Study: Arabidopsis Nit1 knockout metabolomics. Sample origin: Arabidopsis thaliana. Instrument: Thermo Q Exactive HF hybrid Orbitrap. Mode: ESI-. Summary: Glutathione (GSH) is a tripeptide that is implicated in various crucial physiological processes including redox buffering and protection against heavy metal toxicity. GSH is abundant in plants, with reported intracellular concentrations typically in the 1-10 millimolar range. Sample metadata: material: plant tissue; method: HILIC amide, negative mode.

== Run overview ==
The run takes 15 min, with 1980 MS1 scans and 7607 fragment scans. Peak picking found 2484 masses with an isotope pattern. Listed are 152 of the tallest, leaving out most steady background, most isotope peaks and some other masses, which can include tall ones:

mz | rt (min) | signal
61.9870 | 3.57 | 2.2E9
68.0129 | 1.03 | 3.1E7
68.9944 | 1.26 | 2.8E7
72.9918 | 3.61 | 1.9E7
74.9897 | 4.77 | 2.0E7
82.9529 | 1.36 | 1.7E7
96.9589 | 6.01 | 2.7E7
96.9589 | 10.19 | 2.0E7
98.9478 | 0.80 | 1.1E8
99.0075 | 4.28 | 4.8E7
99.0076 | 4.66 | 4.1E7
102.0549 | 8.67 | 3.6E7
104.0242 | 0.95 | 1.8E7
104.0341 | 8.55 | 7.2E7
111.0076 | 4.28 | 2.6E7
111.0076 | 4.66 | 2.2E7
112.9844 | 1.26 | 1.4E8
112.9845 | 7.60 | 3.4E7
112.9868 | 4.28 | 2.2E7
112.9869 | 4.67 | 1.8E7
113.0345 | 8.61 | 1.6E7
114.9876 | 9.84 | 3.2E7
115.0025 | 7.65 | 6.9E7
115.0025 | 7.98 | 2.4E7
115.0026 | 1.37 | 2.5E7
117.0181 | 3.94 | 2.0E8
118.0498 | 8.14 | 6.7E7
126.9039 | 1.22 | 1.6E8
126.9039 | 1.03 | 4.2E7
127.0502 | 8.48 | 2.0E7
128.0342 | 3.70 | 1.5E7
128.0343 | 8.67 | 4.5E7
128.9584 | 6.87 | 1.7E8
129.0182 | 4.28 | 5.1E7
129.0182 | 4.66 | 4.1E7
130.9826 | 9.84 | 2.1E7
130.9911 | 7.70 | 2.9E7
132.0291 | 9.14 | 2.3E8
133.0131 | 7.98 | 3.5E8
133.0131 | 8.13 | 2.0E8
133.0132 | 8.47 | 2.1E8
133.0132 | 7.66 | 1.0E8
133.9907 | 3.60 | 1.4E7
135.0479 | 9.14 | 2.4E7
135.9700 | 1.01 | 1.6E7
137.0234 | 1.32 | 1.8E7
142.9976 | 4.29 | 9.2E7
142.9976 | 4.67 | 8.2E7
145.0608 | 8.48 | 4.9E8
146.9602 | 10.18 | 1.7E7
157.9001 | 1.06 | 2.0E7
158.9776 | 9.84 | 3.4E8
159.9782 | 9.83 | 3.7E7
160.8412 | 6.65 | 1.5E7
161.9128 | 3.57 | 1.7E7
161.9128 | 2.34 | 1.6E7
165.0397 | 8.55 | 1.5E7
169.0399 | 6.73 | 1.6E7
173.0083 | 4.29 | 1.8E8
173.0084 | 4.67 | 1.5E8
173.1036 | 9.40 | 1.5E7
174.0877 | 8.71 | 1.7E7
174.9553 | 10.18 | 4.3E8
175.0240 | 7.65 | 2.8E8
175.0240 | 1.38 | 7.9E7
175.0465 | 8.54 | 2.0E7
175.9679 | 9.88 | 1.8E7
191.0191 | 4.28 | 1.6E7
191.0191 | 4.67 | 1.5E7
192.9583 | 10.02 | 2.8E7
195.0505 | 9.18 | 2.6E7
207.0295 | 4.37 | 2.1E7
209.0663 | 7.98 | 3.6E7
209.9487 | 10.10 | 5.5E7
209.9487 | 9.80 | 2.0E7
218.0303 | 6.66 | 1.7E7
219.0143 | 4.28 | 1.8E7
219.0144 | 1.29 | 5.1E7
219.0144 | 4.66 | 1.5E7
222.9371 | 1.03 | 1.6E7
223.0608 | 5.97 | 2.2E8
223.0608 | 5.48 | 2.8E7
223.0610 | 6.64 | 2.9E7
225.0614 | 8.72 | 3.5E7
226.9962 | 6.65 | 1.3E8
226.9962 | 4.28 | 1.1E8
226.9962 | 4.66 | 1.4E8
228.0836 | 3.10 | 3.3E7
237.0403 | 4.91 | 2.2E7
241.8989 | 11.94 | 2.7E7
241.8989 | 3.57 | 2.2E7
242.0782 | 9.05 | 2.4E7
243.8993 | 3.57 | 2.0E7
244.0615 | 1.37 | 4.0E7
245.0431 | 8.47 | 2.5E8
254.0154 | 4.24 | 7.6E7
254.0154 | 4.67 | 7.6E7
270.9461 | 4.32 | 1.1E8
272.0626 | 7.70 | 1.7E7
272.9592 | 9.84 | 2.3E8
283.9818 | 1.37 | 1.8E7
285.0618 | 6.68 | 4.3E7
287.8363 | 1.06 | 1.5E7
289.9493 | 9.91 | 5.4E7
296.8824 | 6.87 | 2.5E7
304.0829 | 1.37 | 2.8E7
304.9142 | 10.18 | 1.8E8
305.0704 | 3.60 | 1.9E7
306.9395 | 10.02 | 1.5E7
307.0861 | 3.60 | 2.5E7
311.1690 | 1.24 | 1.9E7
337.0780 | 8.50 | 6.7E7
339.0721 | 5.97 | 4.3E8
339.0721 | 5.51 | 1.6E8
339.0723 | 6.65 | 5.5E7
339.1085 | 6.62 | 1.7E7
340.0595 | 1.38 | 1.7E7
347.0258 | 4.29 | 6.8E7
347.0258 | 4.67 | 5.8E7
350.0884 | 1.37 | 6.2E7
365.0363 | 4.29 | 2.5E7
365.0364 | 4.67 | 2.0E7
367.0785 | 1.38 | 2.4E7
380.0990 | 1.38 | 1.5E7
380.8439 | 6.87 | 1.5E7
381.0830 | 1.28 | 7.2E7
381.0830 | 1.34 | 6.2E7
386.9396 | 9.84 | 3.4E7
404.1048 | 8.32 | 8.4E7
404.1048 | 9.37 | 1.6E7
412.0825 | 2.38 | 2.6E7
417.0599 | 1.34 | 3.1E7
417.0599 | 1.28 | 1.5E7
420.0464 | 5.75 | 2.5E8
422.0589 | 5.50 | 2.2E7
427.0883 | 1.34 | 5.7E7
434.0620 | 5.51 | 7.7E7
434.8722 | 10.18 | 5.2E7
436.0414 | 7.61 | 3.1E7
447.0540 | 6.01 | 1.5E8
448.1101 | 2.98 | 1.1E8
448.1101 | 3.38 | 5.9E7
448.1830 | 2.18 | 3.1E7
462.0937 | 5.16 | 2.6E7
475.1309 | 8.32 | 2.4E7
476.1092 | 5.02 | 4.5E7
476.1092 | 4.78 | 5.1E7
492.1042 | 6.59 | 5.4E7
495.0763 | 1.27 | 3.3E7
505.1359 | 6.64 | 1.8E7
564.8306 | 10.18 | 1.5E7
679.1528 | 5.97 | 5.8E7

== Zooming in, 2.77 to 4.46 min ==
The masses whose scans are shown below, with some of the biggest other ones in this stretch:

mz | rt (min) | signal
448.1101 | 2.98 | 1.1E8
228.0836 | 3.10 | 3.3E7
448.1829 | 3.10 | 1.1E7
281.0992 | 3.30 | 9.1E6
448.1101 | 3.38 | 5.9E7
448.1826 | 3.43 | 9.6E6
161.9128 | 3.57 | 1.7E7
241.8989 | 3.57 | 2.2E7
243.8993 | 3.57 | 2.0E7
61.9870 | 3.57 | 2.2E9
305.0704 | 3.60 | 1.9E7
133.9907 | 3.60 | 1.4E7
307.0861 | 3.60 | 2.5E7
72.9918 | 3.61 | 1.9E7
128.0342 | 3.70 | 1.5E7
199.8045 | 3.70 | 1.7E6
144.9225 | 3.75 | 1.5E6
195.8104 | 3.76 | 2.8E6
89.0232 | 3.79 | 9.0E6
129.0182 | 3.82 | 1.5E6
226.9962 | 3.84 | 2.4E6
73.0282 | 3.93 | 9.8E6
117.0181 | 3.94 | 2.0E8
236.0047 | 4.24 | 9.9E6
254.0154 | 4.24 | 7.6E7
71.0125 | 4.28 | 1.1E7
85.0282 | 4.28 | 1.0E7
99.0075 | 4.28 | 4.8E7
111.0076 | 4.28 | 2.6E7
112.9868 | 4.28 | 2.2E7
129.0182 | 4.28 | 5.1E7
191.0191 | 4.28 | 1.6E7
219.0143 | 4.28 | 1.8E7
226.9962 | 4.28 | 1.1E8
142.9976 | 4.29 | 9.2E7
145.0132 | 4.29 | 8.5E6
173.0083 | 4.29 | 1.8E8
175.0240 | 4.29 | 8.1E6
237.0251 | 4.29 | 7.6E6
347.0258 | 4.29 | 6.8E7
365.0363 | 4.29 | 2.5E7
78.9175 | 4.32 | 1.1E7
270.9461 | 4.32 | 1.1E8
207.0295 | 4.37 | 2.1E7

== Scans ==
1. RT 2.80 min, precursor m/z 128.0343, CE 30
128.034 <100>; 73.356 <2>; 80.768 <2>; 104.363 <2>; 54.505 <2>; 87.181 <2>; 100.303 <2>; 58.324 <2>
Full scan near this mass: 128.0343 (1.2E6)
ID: Tentative composition C5H6NO3-. A better scan would help confirm this.

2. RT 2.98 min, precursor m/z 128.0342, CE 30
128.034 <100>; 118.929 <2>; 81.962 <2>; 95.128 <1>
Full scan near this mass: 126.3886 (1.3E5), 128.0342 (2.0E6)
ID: Tentative composition C5H6NO3-. A better scan would help confirm this.

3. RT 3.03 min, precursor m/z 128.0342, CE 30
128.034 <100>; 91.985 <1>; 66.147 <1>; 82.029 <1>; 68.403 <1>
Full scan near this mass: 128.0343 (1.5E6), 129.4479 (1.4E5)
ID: Composition C5H6NO3-; not identified further. A better scan would help confirm this.

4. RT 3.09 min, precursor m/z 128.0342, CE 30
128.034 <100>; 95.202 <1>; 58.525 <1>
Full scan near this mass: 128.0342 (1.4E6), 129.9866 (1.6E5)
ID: Tentative composition C5H6NO3-. A better scan would help confirm this.

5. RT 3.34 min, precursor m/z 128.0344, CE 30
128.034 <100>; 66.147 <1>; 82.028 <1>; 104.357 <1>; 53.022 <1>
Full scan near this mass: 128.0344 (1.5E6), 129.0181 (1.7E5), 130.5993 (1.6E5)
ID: Composition C5H6NO3-; not identified further. A better scan would help confirm this.

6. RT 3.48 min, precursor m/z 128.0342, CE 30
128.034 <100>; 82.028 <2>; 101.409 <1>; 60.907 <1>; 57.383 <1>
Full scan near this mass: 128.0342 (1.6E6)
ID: Composition C5H6NO3-; not identified further.

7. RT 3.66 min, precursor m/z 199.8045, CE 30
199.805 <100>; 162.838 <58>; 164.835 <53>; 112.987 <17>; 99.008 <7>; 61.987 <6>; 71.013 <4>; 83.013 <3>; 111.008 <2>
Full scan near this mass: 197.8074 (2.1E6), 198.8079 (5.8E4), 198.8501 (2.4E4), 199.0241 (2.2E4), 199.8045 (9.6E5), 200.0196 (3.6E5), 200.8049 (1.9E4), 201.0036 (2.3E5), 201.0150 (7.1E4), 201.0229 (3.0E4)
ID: Reads as inorganic or metal-containing ion.

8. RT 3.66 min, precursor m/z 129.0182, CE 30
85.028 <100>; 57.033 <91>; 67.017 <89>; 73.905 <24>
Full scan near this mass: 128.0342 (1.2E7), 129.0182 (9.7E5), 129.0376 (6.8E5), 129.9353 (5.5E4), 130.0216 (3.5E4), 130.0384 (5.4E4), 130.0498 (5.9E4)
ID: Tentative composition C5H5O4-. A better scan would help confirm this.
Peak assignments:
57.033: C3H5O-
67.017: C4H3O-
85.028: C4H5O2-

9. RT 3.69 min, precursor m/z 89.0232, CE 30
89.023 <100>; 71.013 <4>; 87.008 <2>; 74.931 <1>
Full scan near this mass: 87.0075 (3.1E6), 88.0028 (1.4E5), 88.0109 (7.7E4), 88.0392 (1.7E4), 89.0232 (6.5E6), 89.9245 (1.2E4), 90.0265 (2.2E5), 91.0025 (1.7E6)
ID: Tentative composition C3H5O3-.
Possible structures for C3H6O3 [M-H]- (probability):
Dihydroxyacetone, O=C(CO)CO: 0.09
Lactic acid, CC(O)C(=O)O: 0.03
not listed: 0.88
Peak assignments:
71.013: C3H3O2-
89.023: C3H5O3- precursor

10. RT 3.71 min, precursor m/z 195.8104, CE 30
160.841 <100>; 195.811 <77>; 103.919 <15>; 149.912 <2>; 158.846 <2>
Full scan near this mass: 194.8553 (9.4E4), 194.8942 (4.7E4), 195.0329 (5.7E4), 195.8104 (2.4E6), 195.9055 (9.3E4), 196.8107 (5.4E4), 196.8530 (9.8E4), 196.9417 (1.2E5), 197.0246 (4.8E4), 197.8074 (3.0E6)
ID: Reads as inorganic or metal-containing ion.

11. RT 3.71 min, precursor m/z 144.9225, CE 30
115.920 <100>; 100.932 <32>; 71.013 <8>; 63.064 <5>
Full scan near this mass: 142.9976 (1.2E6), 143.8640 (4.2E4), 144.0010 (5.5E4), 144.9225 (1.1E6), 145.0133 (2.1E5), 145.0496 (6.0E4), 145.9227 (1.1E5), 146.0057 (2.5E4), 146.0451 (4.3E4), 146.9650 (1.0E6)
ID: Reads as inorganic or metal-containing ion.

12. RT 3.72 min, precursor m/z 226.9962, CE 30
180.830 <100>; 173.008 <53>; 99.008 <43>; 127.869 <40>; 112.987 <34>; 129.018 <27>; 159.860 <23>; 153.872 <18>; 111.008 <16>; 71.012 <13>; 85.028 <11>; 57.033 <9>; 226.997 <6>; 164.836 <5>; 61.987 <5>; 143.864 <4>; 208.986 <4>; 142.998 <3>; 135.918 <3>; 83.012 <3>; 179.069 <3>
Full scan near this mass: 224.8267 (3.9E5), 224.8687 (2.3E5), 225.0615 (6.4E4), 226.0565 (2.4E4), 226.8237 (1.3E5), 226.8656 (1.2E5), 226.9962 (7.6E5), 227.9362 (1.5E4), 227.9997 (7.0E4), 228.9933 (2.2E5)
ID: Tentative composition C6H8ClO7-.
Possible structures for C6H8O7 [M+Cl]- (probability):
O=C1OC(C(O)CO)C2(O)OC12O: 0.13
5-[(1S)-1,2-dihydroxyethyl]-3,3-dihydroxyoxolane-2,4-dione, O=C1OC(C(O)CO)C(=O)C1(O)O: 0.12
not listed: 0.75
Peak assignments:
57.033: C3H5O-
71.012: C3H3O2-
85.028: C4H5O2-
99.008: C4H3O3-
111.008: C5H3O3-
112.987: C4HO4-
129.018: C5H5O4-
173.008: C6H5O6-
226.997: C6H8ClO7- precursor

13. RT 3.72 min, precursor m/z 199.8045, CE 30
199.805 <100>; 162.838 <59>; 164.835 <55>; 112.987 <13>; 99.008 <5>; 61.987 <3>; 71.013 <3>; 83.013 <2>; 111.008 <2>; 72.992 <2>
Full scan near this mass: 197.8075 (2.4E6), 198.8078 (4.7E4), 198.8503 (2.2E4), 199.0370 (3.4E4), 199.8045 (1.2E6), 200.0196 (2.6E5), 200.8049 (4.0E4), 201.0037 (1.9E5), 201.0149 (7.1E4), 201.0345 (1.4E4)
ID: Reads as inorganic or metal-containing ion.

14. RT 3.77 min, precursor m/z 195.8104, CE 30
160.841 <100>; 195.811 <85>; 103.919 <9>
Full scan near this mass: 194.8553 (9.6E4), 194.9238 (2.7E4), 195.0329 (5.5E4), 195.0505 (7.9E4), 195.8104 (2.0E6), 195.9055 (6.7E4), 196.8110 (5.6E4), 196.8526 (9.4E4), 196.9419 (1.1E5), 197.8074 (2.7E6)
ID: Reads as inorganic or metal-containing ion.

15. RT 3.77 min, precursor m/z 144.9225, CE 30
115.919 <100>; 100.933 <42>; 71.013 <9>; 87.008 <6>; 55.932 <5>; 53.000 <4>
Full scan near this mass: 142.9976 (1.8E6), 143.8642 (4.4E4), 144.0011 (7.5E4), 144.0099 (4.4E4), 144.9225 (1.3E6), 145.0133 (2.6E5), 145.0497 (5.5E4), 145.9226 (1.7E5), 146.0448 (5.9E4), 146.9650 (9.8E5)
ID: Reads as inorganic or metal-containing ion.

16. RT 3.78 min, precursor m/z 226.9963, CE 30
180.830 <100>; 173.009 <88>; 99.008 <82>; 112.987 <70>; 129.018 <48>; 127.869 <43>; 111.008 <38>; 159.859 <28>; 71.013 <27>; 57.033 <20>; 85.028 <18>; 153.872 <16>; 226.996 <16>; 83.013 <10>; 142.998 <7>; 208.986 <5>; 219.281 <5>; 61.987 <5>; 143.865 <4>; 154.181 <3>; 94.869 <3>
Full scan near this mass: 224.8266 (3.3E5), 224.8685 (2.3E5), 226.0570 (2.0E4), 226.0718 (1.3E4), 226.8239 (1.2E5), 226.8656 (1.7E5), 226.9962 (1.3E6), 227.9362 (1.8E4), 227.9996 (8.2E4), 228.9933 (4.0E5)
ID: Tentative composition C6H8ClO7-.
Possible structures for C6H8O7 [M+Cl]- (probability):
O=C1OC(C(O)CO)C2(O)OC12O: 0.13
5-[(1S)-1,2-dihydroxyethyl]-3,3-dihydroxyoxolane-2,4-dione, O=C1OC(C(O)CO)C(=O)C1(O)O: 0.12
not listed: 0.75
Peak assignments:
57.033: C3H5O-
71.013: C3H3O2-
83.013: C4H3O2-
85.028: C4H5O2-
99.008: C4H3O3-
111.008: C5H3O3-
112.987: C4HO4-
129.018: C5H5O4-
142.998: C5H3O5-
173.009: C6H5O6-
208.986: C6H6ClO6-
226.996: C6H8ClO7- precursor

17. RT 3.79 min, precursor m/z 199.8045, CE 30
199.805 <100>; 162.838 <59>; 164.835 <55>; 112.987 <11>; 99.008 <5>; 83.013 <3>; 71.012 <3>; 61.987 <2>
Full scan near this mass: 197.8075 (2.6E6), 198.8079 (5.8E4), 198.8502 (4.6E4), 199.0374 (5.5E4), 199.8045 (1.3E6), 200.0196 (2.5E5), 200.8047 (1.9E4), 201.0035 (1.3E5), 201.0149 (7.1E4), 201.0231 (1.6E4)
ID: Reads as inorganic or metal-containing ion.

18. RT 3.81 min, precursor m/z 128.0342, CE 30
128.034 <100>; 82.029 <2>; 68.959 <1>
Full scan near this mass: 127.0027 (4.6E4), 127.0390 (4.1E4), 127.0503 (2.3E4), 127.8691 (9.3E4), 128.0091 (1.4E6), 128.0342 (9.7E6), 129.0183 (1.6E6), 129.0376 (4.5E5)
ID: Composition C5H6NO3-; not identified further. A better scan would help confirm this.
Peak assignments:
82.029: C4H4NO-
128.034: C5H6NO3- precursor

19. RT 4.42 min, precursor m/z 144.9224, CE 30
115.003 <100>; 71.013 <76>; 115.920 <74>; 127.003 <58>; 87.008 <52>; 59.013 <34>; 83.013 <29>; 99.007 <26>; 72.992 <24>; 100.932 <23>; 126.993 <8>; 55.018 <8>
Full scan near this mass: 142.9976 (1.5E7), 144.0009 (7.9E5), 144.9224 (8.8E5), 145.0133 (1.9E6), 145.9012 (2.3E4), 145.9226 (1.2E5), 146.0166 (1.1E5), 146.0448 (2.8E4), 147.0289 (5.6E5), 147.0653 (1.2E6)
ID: Formula: undetermined. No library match. The spectrum may be mixed.

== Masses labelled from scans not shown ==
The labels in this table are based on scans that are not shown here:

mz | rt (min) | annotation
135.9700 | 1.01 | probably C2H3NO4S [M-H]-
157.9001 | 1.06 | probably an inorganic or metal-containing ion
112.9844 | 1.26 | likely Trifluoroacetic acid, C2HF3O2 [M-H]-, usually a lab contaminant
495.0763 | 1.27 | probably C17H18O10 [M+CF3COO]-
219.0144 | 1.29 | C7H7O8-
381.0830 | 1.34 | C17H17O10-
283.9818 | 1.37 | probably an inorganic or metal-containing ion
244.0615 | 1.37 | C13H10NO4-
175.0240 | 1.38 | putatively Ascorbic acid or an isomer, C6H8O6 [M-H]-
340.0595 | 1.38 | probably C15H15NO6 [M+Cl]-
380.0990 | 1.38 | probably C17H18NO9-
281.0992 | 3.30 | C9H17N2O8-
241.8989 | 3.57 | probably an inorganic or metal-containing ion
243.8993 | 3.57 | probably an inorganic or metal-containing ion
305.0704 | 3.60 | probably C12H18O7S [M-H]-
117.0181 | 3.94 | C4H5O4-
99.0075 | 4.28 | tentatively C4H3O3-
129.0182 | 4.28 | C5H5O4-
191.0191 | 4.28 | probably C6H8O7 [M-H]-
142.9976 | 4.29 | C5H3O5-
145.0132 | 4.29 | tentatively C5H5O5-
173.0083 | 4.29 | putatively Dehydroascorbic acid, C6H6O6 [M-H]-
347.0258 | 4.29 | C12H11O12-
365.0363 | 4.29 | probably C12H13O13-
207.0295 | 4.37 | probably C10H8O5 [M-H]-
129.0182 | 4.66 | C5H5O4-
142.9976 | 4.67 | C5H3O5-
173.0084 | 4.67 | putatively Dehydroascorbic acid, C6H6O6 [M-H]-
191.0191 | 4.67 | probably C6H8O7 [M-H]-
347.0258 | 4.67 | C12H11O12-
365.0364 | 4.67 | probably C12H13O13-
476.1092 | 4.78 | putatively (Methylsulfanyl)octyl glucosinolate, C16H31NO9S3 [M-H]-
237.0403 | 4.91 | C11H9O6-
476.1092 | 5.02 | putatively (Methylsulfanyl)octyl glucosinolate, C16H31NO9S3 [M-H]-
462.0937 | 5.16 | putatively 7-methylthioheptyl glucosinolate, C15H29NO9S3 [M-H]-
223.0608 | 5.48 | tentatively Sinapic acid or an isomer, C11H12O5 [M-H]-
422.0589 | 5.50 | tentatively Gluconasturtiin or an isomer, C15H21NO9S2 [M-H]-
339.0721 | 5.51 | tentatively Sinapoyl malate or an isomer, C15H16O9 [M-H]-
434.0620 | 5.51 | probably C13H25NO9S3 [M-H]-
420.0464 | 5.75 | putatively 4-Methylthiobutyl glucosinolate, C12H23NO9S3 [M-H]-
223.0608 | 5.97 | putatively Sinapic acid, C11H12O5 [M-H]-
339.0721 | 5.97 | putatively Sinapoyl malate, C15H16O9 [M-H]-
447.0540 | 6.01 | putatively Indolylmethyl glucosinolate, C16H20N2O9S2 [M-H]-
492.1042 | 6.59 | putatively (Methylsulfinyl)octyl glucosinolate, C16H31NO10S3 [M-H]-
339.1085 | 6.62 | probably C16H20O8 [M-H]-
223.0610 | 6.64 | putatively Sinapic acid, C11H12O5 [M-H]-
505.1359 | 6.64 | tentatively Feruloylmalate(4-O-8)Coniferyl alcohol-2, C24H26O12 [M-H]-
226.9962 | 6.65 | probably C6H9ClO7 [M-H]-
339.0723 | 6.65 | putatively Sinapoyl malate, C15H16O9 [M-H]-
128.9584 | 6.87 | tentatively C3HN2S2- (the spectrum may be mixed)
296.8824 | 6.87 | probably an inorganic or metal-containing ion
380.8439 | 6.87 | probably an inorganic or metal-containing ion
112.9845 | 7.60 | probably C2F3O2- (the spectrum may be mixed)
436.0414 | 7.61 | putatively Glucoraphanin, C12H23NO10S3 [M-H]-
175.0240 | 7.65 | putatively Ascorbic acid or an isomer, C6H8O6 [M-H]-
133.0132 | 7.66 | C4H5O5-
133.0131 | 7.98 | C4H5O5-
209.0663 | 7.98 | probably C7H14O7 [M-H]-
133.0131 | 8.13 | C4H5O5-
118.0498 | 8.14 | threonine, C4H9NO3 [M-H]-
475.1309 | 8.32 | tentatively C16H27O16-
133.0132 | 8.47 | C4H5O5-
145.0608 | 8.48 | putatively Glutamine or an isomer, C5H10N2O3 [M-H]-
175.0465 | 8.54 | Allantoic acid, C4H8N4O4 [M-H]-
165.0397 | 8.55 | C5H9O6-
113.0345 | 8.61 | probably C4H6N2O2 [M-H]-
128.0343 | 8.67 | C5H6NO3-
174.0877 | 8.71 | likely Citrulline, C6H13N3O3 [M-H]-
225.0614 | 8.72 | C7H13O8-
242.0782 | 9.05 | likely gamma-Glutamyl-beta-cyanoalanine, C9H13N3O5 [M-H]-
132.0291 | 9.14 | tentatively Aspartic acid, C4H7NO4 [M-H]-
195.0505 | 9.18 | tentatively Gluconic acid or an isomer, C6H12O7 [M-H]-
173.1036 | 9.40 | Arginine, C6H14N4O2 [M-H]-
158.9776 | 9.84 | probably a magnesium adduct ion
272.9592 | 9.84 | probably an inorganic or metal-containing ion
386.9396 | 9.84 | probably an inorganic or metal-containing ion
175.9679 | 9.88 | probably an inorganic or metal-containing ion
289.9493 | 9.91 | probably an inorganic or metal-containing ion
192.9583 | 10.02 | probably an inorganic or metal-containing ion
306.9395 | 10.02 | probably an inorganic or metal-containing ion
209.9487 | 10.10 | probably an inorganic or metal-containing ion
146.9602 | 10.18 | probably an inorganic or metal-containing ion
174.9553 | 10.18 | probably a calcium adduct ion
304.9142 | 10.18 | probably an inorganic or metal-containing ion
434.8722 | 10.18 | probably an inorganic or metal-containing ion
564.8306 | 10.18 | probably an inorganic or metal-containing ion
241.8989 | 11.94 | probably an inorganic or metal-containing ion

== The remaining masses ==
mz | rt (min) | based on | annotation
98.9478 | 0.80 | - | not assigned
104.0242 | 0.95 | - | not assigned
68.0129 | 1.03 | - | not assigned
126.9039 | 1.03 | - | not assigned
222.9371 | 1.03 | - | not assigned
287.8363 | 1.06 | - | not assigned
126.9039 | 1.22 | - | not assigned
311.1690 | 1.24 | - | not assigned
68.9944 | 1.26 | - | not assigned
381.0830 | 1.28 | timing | probably [M-H]- of the molecule that gives 495.0763 (C17H18O10)
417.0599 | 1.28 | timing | probably [M+Cl]- of the molecule that gives 495.0763 (C17H18O10)
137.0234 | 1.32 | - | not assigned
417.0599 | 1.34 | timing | probably [M+Cl]- of the molecule that gives 381.0830 (C17H18O10)
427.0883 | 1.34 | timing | probably [M+HCOO]- of the molecule that gives 381.0830 (C17H18O10)
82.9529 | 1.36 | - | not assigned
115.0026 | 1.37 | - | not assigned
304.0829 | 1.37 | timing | probably [M-H]- of the molecule that gives 340.0595 (C15H15NO6)
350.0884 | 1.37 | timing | probably [M+HCOO]- of the molecule that gives 340.0595 (C15H15NO6)
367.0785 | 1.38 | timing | probably [M+NO3]- of the molecule that gives 340.0595 (C15H15NO6)
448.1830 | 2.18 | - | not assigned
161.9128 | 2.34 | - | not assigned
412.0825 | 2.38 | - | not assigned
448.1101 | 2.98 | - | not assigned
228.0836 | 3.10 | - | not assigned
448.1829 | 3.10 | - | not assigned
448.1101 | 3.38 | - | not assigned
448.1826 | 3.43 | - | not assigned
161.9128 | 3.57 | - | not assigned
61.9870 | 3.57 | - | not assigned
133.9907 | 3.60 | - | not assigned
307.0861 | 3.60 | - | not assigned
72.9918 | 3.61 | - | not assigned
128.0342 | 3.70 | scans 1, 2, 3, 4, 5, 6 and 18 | tentatively C5H6NO3-
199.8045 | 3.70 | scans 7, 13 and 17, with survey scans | probably an isotope peak of 197.8074
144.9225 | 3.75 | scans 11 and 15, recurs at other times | probably an inorganic or metal-containing ion (perhaps background, or a peak's tail)
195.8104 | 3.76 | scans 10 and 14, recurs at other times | probably an inorganic or metal-containing ion (perhaps background, or a peak's tail)
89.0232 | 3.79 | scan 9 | tentatively C3H5O3-
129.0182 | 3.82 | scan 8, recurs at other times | tentatively C5H5O4- (perhaps background, or a peak's tail)
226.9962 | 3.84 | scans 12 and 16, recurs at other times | tentatively C6H8ClO7- (perhaps background, or a peak's tail)
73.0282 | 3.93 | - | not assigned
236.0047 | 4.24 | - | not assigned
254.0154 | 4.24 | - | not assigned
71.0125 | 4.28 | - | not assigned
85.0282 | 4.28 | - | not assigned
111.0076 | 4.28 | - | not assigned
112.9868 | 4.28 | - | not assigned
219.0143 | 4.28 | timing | probably [M+HCOO]- of the molecule that gives 173.0083 (putatively Dehydroascorbic acid)
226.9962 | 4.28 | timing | probably [M+Cl]- of the molecule that gives 191.0191 (C6H8O7)
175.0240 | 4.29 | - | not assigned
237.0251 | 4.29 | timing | probably [M+HCOO]- of the molecule that gives 191.0191 (C6H8O7)
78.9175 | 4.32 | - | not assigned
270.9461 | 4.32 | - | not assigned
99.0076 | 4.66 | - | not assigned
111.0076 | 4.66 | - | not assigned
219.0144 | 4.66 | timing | probably [M+HCOO]- of the molecule that gives 173.0084 (putatively Dehydroascorbic acid)
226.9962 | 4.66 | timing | probably [M+Cl]- of the molecule that gives 191.0191 (C6H8O7)
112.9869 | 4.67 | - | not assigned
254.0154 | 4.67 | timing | probably [M+NO3]- of the molecule that gives 191.0191 (C6H8O7)
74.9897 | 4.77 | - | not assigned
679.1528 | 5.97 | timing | probably [2M-H]- of the molecule that gives 339.0721 (putatively Sinapoyl malate)
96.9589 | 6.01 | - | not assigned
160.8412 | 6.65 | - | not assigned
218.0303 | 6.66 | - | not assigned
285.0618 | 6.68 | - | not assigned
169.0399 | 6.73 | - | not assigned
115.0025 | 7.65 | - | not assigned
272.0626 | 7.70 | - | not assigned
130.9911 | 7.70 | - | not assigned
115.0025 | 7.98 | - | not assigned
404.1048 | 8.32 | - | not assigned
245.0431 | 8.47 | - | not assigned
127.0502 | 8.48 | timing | probably [M-H-H2O]- of the molecule that gives 145.0608 (putatively Glutamine or an isomer)
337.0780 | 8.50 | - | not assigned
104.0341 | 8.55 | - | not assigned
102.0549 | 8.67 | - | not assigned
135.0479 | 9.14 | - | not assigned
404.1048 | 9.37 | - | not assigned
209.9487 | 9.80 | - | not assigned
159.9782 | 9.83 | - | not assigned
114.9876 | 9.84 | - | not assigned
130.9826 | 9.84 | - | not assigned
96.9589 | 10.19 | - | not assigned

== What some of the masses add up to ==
- At 1.27 min, 3 masses probably come from one molecule, C17H18O10: 495.0763 [M+CF3COO]-, 381.0830 [M-H]- and 417.0599 [M+Cl]-.
- At 1.34 min, 3 masses probably come from one molecule, C17H18O10: 381.0830 [M-H]-, 427.0883 [M+HCOO]- and 417.0599 [M+Cl]-.
- At 1.38 min, 4 masses probably come from one molecule, C15H15NO6: 340.0595 [M+Cl]-, 304.0829 [M-H]-, 350.0884 [M+HCOO]- and 367.0785 [M+NO3]-.
- At 4.28 min, 3 masses probably come from one molecule, C6H8O7: 191.0191 [M-H]-, 237.0251 [M+HCOO]- and 226.9962 [M+Cl]-.
- At 4.29 min, 2 masses probably come from one molecule, putatively Dehydroascorbic acid (C6H6O6): 173.0083 [M-H]- and 219.0143 [M+HCOO]-.
- At 4.67 min, 2 masses probably come from one molecule, putatively Dehydroascorbic acid (C6H6O6): 173.0084 [M-H]- and 219.0144 [M+HCOO]-.
- At 4.67 min, 3 masses probably come from one molecule, C6H8O7: 191.0191 [M-H]-, 226.9962 [M+Cl]- and 254.0154 [M+NO3]-.
- At 5.97 min, 2 masses probably come from one molecule, putatively Sinapoyl malate (C15H16O9): 339.0721 [M-H]- and 679.1528 [2M-H]-.
- At 8.48 min, 2 masses probably come from one molecule, putatively Glutamine or an isomer (C5H10N2O3): 145.0608 [M-H]- and 127.0502 [M-H-H2O]-.